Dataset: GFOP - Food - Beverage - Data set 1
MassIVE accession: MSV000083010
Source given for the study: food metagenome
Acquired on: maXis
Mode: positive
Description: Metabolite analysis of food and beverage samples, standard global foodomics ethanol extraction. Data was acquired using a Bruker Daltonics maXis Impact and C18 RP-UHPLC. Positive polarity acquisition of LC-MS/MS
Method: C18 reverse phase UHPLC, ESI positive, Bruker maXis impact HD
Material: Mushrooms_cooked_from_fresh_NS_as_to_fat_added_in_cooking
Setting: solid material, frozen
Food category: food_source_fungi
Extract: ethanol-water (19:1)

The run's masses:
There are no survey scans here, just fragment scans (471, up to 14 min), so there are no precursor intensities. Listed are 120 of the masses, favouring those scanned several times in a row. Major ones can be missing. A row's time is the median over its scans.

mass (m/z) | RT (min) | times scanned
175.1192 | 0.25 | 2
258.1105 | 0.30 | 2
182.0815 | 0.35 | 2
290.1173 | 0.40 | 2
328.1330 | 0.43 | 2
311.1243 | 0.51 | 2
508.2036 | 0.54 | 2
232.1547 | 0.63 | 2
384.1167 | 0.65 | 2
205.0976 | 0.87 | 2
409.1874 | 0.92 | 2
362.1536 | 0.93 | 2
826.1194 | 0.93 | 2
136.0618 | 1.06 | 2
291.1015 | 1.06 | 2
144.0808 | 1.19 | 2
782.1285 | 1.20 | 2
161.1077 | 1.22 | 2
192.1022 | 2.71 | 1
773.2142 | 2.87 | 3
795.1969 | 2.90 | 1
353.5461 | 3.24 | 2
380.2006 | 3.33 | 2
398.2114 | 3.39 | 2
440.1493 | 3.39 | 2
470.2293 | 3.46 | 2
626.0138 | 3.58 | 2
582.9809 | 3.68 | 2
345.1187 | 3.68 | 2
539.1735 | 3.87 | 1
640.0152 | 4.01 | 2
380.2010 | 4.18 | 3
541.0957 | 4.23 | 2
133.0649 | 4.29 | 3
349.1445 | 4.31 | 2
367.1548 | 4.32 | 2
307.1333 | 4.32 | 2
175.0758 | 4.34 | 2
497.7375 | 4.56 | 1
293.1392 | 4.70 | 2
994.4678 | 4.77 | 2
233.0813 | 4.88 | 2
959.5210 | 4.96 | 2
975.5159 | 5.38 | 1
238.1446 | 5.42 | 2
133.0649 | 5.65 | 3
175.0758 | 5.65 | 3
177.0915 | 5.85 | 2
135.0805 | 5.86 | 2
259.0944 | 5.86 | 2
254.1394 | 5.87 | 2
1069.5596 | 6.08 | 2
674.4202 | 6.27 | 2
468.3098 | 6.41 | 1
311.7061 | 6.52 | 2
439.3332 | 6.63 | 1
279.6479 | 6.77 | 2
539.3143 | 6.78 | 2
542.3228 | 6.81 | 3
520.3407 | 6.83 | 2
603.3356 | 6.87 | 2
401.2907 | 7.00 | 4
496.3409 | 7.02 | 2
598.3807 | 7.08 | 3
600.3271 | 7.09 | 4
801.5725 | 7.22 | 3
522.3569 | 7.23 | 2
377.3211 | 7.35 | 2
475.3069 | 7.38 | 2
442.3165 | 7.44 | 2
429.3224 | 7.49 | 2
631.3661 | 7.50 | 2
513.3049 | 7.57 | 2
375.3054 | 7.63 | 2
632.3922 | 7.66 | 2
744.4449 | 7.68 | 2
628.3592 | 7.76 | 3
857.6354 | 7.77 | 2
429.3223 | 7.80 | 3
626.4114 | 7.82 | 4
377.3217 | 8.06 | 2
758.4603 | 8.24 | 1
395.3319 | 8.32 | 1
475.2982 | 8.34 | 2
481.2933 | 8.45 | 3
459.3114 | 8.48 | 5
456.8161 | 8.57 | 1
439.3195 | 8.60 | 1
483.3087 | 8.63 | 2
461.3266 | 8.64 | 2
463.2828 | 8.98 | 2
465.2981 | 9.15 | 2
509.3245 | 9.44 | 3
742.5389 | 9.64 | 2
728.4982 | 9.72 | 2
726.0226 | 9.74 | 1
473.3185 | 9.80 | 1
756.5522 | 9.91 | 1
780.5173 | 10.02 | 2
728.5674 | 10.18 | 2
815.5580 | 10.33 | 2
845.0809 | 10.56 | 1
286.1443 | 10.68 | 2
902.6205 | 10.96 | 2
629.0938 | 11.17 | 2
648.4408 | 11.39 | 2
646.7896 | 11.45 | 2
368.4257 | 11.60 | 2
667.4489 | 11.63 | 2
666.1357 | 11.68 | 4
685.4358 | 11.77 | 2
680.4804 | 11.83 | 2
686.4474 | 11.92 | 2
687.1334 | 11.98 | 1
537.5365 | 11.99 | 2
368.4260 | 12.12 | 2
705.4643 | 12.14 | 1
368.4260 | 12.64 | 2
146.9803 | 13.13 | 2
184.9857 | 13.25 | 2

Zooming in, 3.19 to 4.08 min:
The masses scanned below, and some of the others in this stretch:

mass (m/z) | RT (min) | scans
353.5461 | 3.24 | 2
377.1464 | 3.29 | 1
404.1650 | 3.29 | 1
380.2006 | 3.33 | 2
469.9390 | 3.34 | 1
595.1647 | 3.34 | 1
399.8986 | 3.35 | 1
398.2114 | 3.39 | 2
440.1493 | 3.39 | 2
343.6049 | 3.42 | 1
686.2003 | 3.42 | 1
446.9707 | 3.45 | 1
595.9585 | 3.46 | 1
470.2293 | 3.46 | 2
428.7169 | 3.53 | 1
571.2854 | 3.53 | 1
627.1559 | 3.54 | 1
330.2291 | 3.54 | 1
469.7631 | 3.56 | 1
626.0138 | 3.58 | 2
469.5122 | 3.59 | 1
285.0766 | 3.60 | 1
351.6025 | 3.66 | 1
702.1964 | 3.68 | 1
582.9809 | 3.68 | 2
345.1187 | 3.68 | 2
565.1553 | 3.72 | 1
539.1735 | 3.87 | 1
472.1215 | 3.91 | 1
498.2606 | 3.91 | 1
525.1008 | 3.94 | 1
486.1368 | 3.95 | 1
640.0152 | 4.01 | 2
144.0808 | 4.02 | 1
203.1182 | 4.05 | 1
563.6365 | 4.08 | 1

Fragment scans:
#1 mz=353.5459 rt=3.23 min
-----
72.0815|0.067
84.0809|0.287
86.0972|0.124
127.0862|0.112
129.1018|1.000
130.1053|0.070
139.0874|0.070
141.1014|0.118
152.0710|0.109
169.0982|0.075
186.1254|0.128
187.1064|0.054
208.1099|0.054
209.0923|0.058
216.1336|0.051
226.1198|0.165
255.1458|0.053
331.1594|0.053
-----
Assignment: Fragments with one fitting formula: 152.0710 C8H10NO2+, 139.0874 C7H11N2O+, 84.0809 C5H10N+, 72.0815 C4H10N+.

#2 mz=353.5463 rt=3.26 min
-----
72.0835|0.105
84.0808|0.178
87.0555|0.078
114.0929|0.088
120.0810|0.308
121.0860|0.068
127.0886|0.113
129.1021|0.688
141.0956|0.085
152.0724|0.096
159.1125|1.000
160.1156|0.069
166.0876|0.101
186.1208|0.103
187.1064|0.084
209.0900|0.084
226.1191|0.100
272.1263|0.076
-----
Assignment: Fragments with one fitting formula: 129.1021 C6H13N2O+, 120.0810 C8H10N+, 87.0555 C3H7N2O+, 84.0808 C5H10N+.

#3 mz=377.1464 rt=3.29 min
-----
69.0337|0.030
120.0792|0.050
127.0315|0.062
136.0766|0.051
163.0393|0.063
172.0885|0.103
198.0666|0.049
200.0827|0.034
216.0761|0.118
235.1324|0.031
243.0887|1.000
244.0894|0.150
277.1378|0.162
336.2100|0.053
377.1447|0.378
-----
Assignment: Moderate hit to Riboflavin, c12nc3cc(C)c(C)cc3n(CC(O)C(O)C(O)CO)c-1nc(=O)[nH]c2=O; C17H20N4O6 as [M+H]+. The formula is firmer than the structure.
Peak assignments:
- 377.1447 = C17H21N4O6+ (precursor)
- 243.0887 = C12H11N4O2+
- 200.0827 = C11H10N3O+
- 198.0666 = C11H8N3O+
- 172.0885 = C12H12O+•
- 69.0337 = C4H5O+

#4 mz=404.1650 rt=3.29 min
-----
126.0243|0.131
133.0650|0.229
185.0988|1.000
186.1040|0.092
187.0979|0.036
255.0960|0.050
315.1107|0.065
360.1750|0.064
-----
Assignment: Candidate ion formulas, none certain: C20H26N3O4S+ 0.52. The first would be C20H25N3O4S as [M+H]+. Assuming C20H26N3O4S+: assigned product ions: 360.1750 C19H26N3O2S+, 255.0960 C15H15N2S+, 185.0988 C10H17OS+, 133.0650 C9H9O+.

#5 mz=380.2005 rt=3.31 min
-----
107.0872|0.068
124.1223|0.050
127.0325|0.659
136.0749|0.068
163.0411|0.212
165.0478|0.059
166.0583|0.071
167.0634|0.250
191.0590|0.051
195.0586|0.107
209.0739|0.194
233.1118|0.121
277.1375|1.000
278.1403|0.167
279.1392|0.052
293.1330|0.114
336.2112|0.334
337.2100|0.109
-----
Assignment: Candidate ion formulas, none certain: C19H30N3O3S+ 0.59. The first would be C19H29N3O3S as [M+H]+. Assuming C19H30N3O3S+: assigned product ions: 336.2112 C18H30N3OS+, 293.1330 C15H21N2O2S+, 277.1375 C15H21N2OS+, 233.1118 C13H17N2S+, 209.0739 C10H13N2OS+, 195.0586 C9H11N2OS+, 167.0634 C8H11N2S+, 136.0749 C8H10NO+, 127.0325 C5H7N2S+. Mass differences fit CO2 to 336.2112.

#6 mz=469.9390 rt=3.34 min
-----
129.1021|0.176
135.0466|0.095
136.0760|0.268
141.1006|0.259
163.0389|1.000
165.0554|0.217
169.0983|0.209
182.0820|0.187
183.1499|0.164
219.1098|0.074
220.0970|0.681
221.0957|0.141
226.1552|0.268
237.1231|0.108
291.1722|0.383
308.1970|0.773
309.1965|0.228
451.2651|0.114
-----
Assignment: Fragments with one fitting formula: 136.0760 C8H10NO+, 129.1021 C6H13N2O+.

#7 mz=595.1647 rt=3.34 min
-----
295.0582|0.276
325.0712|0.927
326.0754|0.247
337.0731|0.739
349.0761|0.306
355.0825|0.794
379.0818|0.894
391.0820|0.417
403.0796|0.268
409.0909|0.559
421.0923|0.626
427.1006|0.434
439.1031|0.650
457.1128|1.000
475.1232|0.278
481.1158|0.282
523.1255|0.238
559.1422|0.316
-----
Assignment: Putatively Vicenin 2 (C27H30O15, [M+H]+): O=c1cc(-c2ccc(O)cc2)oc2c(C3OC(CO)C(O)C(O)C3O)c(O)c(C3OC(CO)C(O)C(O)C3O)c(O)c12 The isomer 5,7-dihydroxy-3-(4-hydroxyphenyl)-6,8-bis[3,4,5-trihydroxy-6-(hydroxymethyl)oxan-2-yl]chromen-4-one (O=c1c(-c2ccc(O)cc2)coc2c(C3OC(CO)C(O)C(O)C3O)c(O)c(C3OC(CO)C(O)C(O)C3O)c(O)c12) fits about as well.
Peak assignments:
- 523.1255 = C27H23O11+
- 475.1232 = C23H23O11+
- 457.1128 = C23H21O10+
- 355.0825 = C19H15O7+
- 349.0761 = C13H17O11+
- 325.0712 = C18H13O6+

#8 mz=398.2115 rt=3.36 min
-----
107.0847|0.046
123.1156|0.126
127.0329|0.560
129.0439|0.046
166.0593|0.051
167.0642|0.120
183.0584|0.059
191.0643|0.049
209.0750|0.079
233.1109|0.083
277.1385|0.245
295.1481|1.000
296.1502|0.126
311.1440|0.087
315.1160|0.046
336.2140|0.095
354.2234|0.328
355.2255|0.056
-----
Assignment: Best ion formula, uncertain: C19H32N3O4S+.
Peak assignments:
- 295.1481 = C15H23N2O2S+
- 233.1109 = C13H17N2S+
- 209.0750 = C10H13N2OS+
- 191.0643 = C10H11N2S+
- 183.0584 = C8H11N2OS+
- 167.0642 = C8H11N2S+
- 129.0439 = C8H5N2+
- 127.0329 = C5H7N2S+
- 107.0847 = C8H11+
Possible structures for C19H31N3O4S [M+H]+ (probability):
- 0.17 COCCNC(=O)CC1c2nc(N)sc2CC2C(C)(CO)C(O)CCC12C
- 0.83 other

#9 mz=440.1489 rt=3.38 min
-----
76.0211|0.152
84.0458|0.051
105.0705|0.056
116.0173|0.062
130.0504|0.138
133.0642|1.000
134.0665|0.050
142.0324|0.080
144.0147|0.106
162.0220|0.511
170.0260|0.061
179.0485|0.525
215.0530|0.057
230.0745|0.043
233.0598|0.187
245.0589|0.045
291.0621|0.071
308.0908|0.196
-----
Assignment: C19H26N3O7S+; most likely C19H25N3O7S as [M+H]+. No structure assigned.
Peak assignments:
- 291.0621 = C13H11N2O6+
- 230.0745 = C12H12N3S+
- 215.0530 = C13H11OS+
- 162.0220 = C5H8NO3S+
- 142.0324 = C6H8NOS+
- 133.0642 = C9H9O+
- 130.0504 = C5H8NO3+
- 116.0173 = C4H6NOS+
- 105.0705 = C8H9+
- 76.0211 = C2H6NS+
Possible structures for C19H25N3O7S [M+H]+ (probability):
- 0.18 O=C(O)CNC(=O)C(CS)NC(=O)CCC(NCC=Cc1ccc(O)cc1)C(=O)O (in silico)
- 0.13 NC(CCC(=O)NC(CSC(CC=O)c1ccccc1)C(=O)NCC(=O)O)C(=O)O
- 0.09 NC(CCC(=O)NC(CSCC=Cc1ccc(O)cc1)C(=O)NCC(=O)O)C(=O)O
- 0.60 other

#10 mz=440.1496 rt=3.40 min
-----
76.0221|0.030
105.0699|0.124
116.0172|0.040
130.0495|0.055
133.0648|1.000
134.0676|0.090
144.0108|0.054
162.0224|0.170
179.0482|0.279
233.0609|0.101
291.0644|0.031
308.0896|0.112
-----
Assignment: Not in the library, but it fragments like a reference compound (COc1cc(CNC(CCC(=O)NC(CS)C(=O)NCC(=O)O)C(=O)O)cc(OC)c1O) offset by -34.0055 = -H2O2. (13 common, 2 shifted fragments) Ion C19H26N3O7S+, neutral C19H25N3O7S. Most simply H2O2 fewer, position undetermined. The formula is firmer than the structure.
Peak assignments:
- 308.0896 = C15H16O7+•
- 179.0482 = C5H11N2O3S+
- 162.0224 = C5H8NO3S+
- 144.0108 = C5H6NO2S+
- 133.0648 = C9H9O+
- 130.0495 = C5H8NO3+
- 116.0172 = C4H6NOS+
- 76.0221 = C2H6NS+

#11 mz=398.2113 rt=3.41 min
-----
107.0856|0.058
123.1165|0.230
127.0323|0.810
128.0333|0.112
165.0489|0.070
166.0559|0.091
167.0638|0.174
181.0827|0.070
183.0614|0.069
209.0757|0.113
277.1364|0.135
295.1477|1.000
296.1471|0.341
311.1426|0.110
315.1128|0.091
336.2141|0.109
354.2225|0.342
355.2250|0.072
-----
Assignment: Best ion formula, uncertain: C19H32N3O4S+.
Peak assignments:
- 354.2225 = C18H32N3O2S+
- 311.1426 = C15H23N2O3S+
- 295.1477 = C15H23N2O2S+
- 277.1364 = C15H21N2OS+
- 167.0638 = C8H11N2S+
- 165.0489 = C8H9N2S+
- 127.0323 = C5H7N2S+
- 123.1165 = C9H15+
- 107.0856 = C8H11+
Possible structures for C19H31N3O4S [M+H]+ (probability):
- 0.17 COCCNC(=O)CC1c2nc(N)sc2CC2C(C)(CO)C(O)CCC12C
- 0.83 other

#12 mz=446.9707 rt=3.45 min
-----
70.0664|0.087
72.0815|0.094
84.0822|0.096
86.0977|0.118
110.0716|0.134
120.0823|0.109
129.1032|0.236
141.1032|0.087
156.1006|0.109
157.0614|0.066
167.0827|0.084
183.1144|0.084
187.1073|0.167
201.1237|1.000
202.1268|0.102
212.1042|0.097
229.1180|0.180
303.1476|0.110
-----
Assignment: Fragments with one fitting formula: 157.0614 C6H9N2O3+, 110.0716 C5H8N3+, 72.0815 C4H10N+.

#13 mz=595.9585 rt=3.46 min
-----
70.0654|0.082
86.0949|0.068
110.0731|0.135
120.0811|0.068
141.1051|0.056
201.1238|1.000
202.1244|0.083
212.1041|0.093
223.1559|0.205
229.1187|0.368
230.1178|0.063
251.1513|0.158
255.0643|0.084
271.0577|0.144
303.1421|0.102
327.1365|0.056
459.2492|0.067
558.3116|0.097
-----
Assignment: Fragments with one fitting formula: 120.0811 C8H10N+, 70.0654 C4H8N+.

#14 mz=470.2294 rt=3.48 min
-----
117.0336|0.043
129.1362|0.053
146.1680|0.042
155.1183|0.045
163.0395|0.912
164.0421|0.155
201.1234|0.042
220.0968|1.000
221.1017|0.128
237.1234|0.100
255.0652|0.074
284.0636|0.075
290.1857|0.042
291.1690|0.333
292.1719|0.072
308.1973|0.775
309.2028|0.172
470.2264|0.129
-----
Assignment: Level 2: Di-caffeoyl-spermidine | C25H31N3O6 | [M+H]+ | O=C(C=Cc1ccc(O)c(O)c1)NCCCCNCCCNC(=O)C=Cc1ccc(O)c(O)c1.
Peak assignments:
- 470.2264 = C25H32N3O6+ (precursor)
- 308.1973 = C16H26N3O3+
- 220.0968 = C12H14NO3+ (*CCCNC(=O)C=Cc1ccc(O)c(O)c1)
- 163.0395 = C9H7O3+ caffeoyl acylium

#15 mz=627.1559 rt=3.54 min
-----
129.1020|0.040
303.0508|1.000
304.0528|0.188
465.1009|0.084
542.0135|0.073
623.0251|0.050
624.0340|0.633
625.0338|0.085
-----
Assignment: Ion formula C27H31O17+; adduct and structure open.
Peak assignments:
- 303.0508 = C15H11O7+
Possible structures (probability):
- 0.18 Delphinidin 3,5-diglucoside, OCC1OC(Oc2cc3c(OC4OC(CO)C(O)C(O)C4O)cc(O)cc3[o+]c2-c2cc(O)c(O)c(O)c2)C(O)C(O)C1O as [M]+
- 0.08 q-Gal-glu, O=c1c(OC2OC(CO)C(O)C(O)C2O)c(-c2ccc(O)c(O)c2)oc2cc(OC3OC(CO)C(O)C(O)C3O)cc(O)c12 as [M+H]+
- 0.74 other

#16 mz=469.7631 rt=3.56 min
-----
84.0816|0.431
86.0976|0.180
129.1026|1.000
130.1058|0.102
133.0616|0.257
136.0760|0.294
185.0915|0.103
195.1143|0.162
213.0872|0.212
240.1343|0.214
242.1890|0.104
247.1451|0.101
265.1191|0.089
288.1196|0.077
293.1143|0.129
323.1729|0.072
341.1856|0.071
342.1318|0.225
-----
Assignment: Fragments with one fitting formula: 136.0760 C8H10NO+, 129.1026 C6H13N2O+.

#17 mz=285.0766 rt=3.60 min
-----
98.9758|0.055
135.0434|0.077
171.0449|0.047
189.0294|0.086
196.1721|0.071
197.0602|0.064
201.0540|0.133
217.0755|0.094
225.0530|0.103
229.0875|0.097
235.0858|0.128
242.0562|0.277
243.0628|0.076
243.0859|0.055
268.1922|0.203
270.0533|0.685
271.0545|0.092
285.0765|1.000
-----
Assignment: C16H13O5+; most likely C16H12O5 as [M+H]+. No structure assigned.

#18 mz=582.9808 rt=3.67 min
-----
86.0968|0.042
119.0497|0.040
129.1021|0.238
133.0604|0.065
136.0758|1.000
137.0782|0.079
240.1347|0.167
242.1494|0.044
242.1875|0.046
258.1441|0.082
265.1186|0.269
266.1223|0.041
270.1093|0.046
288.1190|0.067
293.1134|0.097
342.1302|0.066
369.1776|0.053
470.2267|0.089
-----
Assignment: Fragments with one fitting formula: 136.0758 C8H10NO+, 129.1021 C6H13N2O+.

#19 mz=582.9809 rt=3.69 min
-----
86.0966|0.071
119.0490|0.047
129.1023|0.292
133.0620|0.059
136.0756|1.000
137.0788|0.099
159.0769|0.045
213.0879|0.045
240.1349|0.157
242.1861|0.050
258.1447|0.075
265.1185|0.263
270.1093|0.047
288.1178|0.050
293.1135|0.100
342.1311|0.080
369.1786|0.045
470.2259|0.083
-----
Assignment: Fragments with one fitting formula: 136.0756 C8H10NO+, 129.1023 C6H13N2O+, 86.0966 C5H12N+.

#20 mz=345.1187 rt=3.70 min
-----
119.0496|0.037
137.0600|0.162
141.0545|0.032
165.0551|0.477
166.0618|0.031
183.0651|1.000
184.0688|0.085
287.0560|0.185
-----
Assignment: Tentatively Annphenone, COc1cc(OC2OC(CO)C(O)C(O)C2O)cc(O)c1C(C)=O or a related isomer (C15H20O9, [M+H]+).
Peak assignments:
- 183.0651 = C9H11O4+
- 165.0551 = C9H9O3+
- 137.0600 = C8H9O2+
Possible structures for C15H20O9 [M+H]+ (probability):
- 0.16 Annphenone, COc1cc(OC2OC(CO)C(O)C(O)C2O)cc(O)c1C(C)=O
- 0.10 pleoside, COc1cc(O)c(C(C)=O)c(OC2OC(CO)C(O)C(O)C2O)c1
- 0.74 other

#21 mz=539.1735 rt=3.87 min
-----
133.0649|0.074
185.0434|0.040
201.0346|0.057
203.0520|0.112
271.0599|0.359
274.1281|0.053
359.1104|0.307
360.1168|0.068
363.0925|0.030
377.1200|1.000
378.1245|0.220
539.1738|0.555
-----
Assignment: C23H32NaO13+; most likely C23H32O13 as [M+Na]+. No structure assigned.
Peak assignments:
- 539.1738 = C23H32NaO13+ (precursor)
- 377.1200 = C17H22NaO8+
- 359.1104 = C17H20NaO7+
- 271.0599 = C15H11O5+
- 203.0520 = C6H12NaO6+
- 133.0649 = C9H9O+
Possible structures for C23H32O13 [M+Na]+ (probability):
- 0.14 COc1cc(C=CC(=O)CC2C(O)C(CO)OC2(CO)OC2OC(CO)C(O)C(O)C2O)ccc1O
- 0.86 other

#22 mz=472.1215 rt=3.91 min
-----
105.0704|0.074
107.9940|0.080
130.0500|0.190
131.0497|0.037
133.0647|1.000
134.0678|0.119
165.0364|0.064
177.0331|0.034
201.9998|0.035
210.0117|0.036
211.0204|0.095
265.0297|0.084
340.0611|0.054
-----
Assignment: Fragments with one fitting formula: 130.0500 C5H8NO3+, 105.0704 C8H9+.

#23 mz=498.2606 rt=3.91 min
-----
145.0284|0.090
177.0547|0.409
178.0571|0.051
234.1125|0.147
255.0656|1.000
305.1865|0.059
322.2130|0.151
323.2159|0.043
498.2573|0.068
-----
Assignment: C27H36N3O6+; most likely C27H35N3O6 as [M+H]+. No structure assigned.
Peak assignments:
- 498.2573 = C27H36N3O6+ (precursor)
- 322.2130 = C17H28N3O3+
- 305.1865 = C17H25N2O3+
- 255.0656 = C15H11O4+
- 234.1125 = C13H16NO3+
- 177.0547 = C10H9O3+
- 145.0284 = C9H5O2+
Possible structures for C27H35N3O6 [M+H]+ (probability):
- 0.18 Di-feruloyl-spermidine, COc1cc(C=CC(=O)NCCCCNCCCNC(=O)C=Cc2ccc(O)c(OC)c2)ccc1O
- 0.12 COc1cc(C=CC(=O)NCCCN(CCCCN)C(=O)C=Cc2ccc(O)c(OC)c2)ccc1O
- 0.05 COc1cc(C=CC(=O)NCCCCN(CCCN)C(=O)C=Cc2ccc(O)c(OC)c2)ccc1O
- 0.65 other

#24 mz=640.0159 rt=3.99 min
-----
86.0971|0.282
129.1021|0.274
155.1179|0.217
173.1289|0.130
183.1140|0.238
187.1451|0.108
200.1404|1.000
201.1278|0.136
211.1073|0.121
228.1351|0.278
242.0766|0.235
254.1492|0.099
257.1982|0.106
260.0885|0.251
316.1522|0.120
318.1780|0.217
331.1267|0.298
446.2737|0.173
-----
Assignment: Fragments with one fitting formula: 173.1289 C8H17N2O2+, 155.1179 C8H15N2O+, 129.1021 C6H13N2O+, 86.0971 C5H12N+.

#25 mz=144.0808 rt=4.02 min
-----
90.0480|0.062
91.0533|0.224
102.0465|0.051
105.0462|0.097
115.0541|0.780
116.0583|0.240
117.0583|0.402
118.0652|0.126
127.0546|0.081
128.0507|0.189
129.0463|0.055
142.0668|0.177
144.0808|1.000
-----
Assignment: Ion formula C10H10N+; adduct and structure open. Possibly formed in the source.
Peak assignments:
- 144.0808 = C10H10N+ (precursor)
- 127.0546 = C10H7+
- 118.0652 = C8H8N+
- 117.0583 = C8H7N+•
- 115.0541 = C9H7+

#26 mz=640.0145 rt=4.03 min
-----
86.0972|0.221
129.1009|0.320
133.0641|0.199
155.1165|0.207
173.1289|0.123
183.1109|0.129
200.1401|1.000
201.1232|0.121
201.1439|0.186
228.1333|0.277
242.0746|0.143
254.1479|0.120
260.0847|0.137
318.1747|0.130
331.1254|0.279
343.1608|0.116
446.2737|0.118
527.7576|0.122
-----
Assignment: Fragments with one fitting formula: 173.1289 C8H17N2O2+.

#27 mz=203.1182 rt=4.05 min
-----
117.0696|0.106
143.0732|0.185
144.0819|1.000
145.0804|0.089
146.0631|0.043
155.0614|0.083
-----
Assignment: Ion formula C12H15N2O+; adduct and structure open. Another ion of the same compound would help confirm this.
Peak assignments:
- 155.0614 = C10H7N2+
- 144.0819 = C10H10N+
- 143.0732 = C10H9N+•
- 117.0696 = C9H9+

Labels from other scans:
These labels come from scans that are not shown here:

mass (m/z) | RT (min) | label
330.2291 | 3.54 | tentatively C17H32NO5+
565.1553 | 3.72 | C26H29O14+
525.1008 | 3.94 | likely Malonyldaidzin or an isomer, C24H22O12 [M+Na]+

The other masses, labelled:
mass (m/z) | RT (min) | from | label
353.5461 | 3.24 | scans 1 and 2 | not assigned
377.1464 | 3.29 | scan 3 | tentatively Riboflavin or an isomer, C17H20N4O6 [M+H]+
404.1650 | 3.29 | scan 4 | not assigned
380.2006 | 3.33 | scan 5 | not assigned
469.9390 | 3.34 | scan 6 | not assigned
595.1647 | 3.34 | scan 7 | putatively Vicenin 2 or an isomer, C27H30O15 [M+H]+
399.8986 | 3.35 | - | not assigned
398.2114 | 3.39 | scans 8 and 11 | tentatively C19H32N3O4S+
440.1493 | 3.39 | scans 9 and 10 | probably C19H25N3O7S [M+H]+
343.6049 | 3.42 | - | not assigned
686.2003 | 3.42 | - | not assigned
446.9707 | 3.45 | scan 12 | not assigned
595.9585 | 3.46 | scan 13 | not assigned
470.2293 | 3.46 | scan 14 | putatively Di-caffeoyl-spermidine, C25H31N3O6 [M+H]+
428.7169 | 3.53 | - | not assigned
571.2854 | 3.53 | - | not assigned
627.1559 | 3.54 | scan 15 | C27H31O17+
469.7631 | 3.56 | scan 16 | not assigned
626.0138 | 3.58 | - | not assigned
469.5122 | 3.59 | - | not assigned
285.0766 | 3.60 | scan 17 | probably C16H12O5 [M+H]+
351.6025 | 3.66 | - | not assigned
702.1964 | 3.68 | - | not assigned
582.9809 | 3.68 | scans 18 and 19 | not assigned
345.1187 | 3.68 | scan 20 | tentatively Annphenone or an isomer, C15H20O9 [M+H]+
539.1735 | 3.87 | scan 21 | probably C23H32O13 [M+Na]+
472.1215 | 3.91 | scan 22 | not assigned
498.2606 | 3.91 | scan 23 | probably C27H35N3O6 [M+H]+
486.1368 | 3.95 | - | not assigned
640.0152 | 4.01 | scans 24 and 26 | not assigned
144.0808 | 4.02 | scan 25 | probably C10H10N+
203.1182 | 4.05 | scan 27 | probably C12H15N2O+
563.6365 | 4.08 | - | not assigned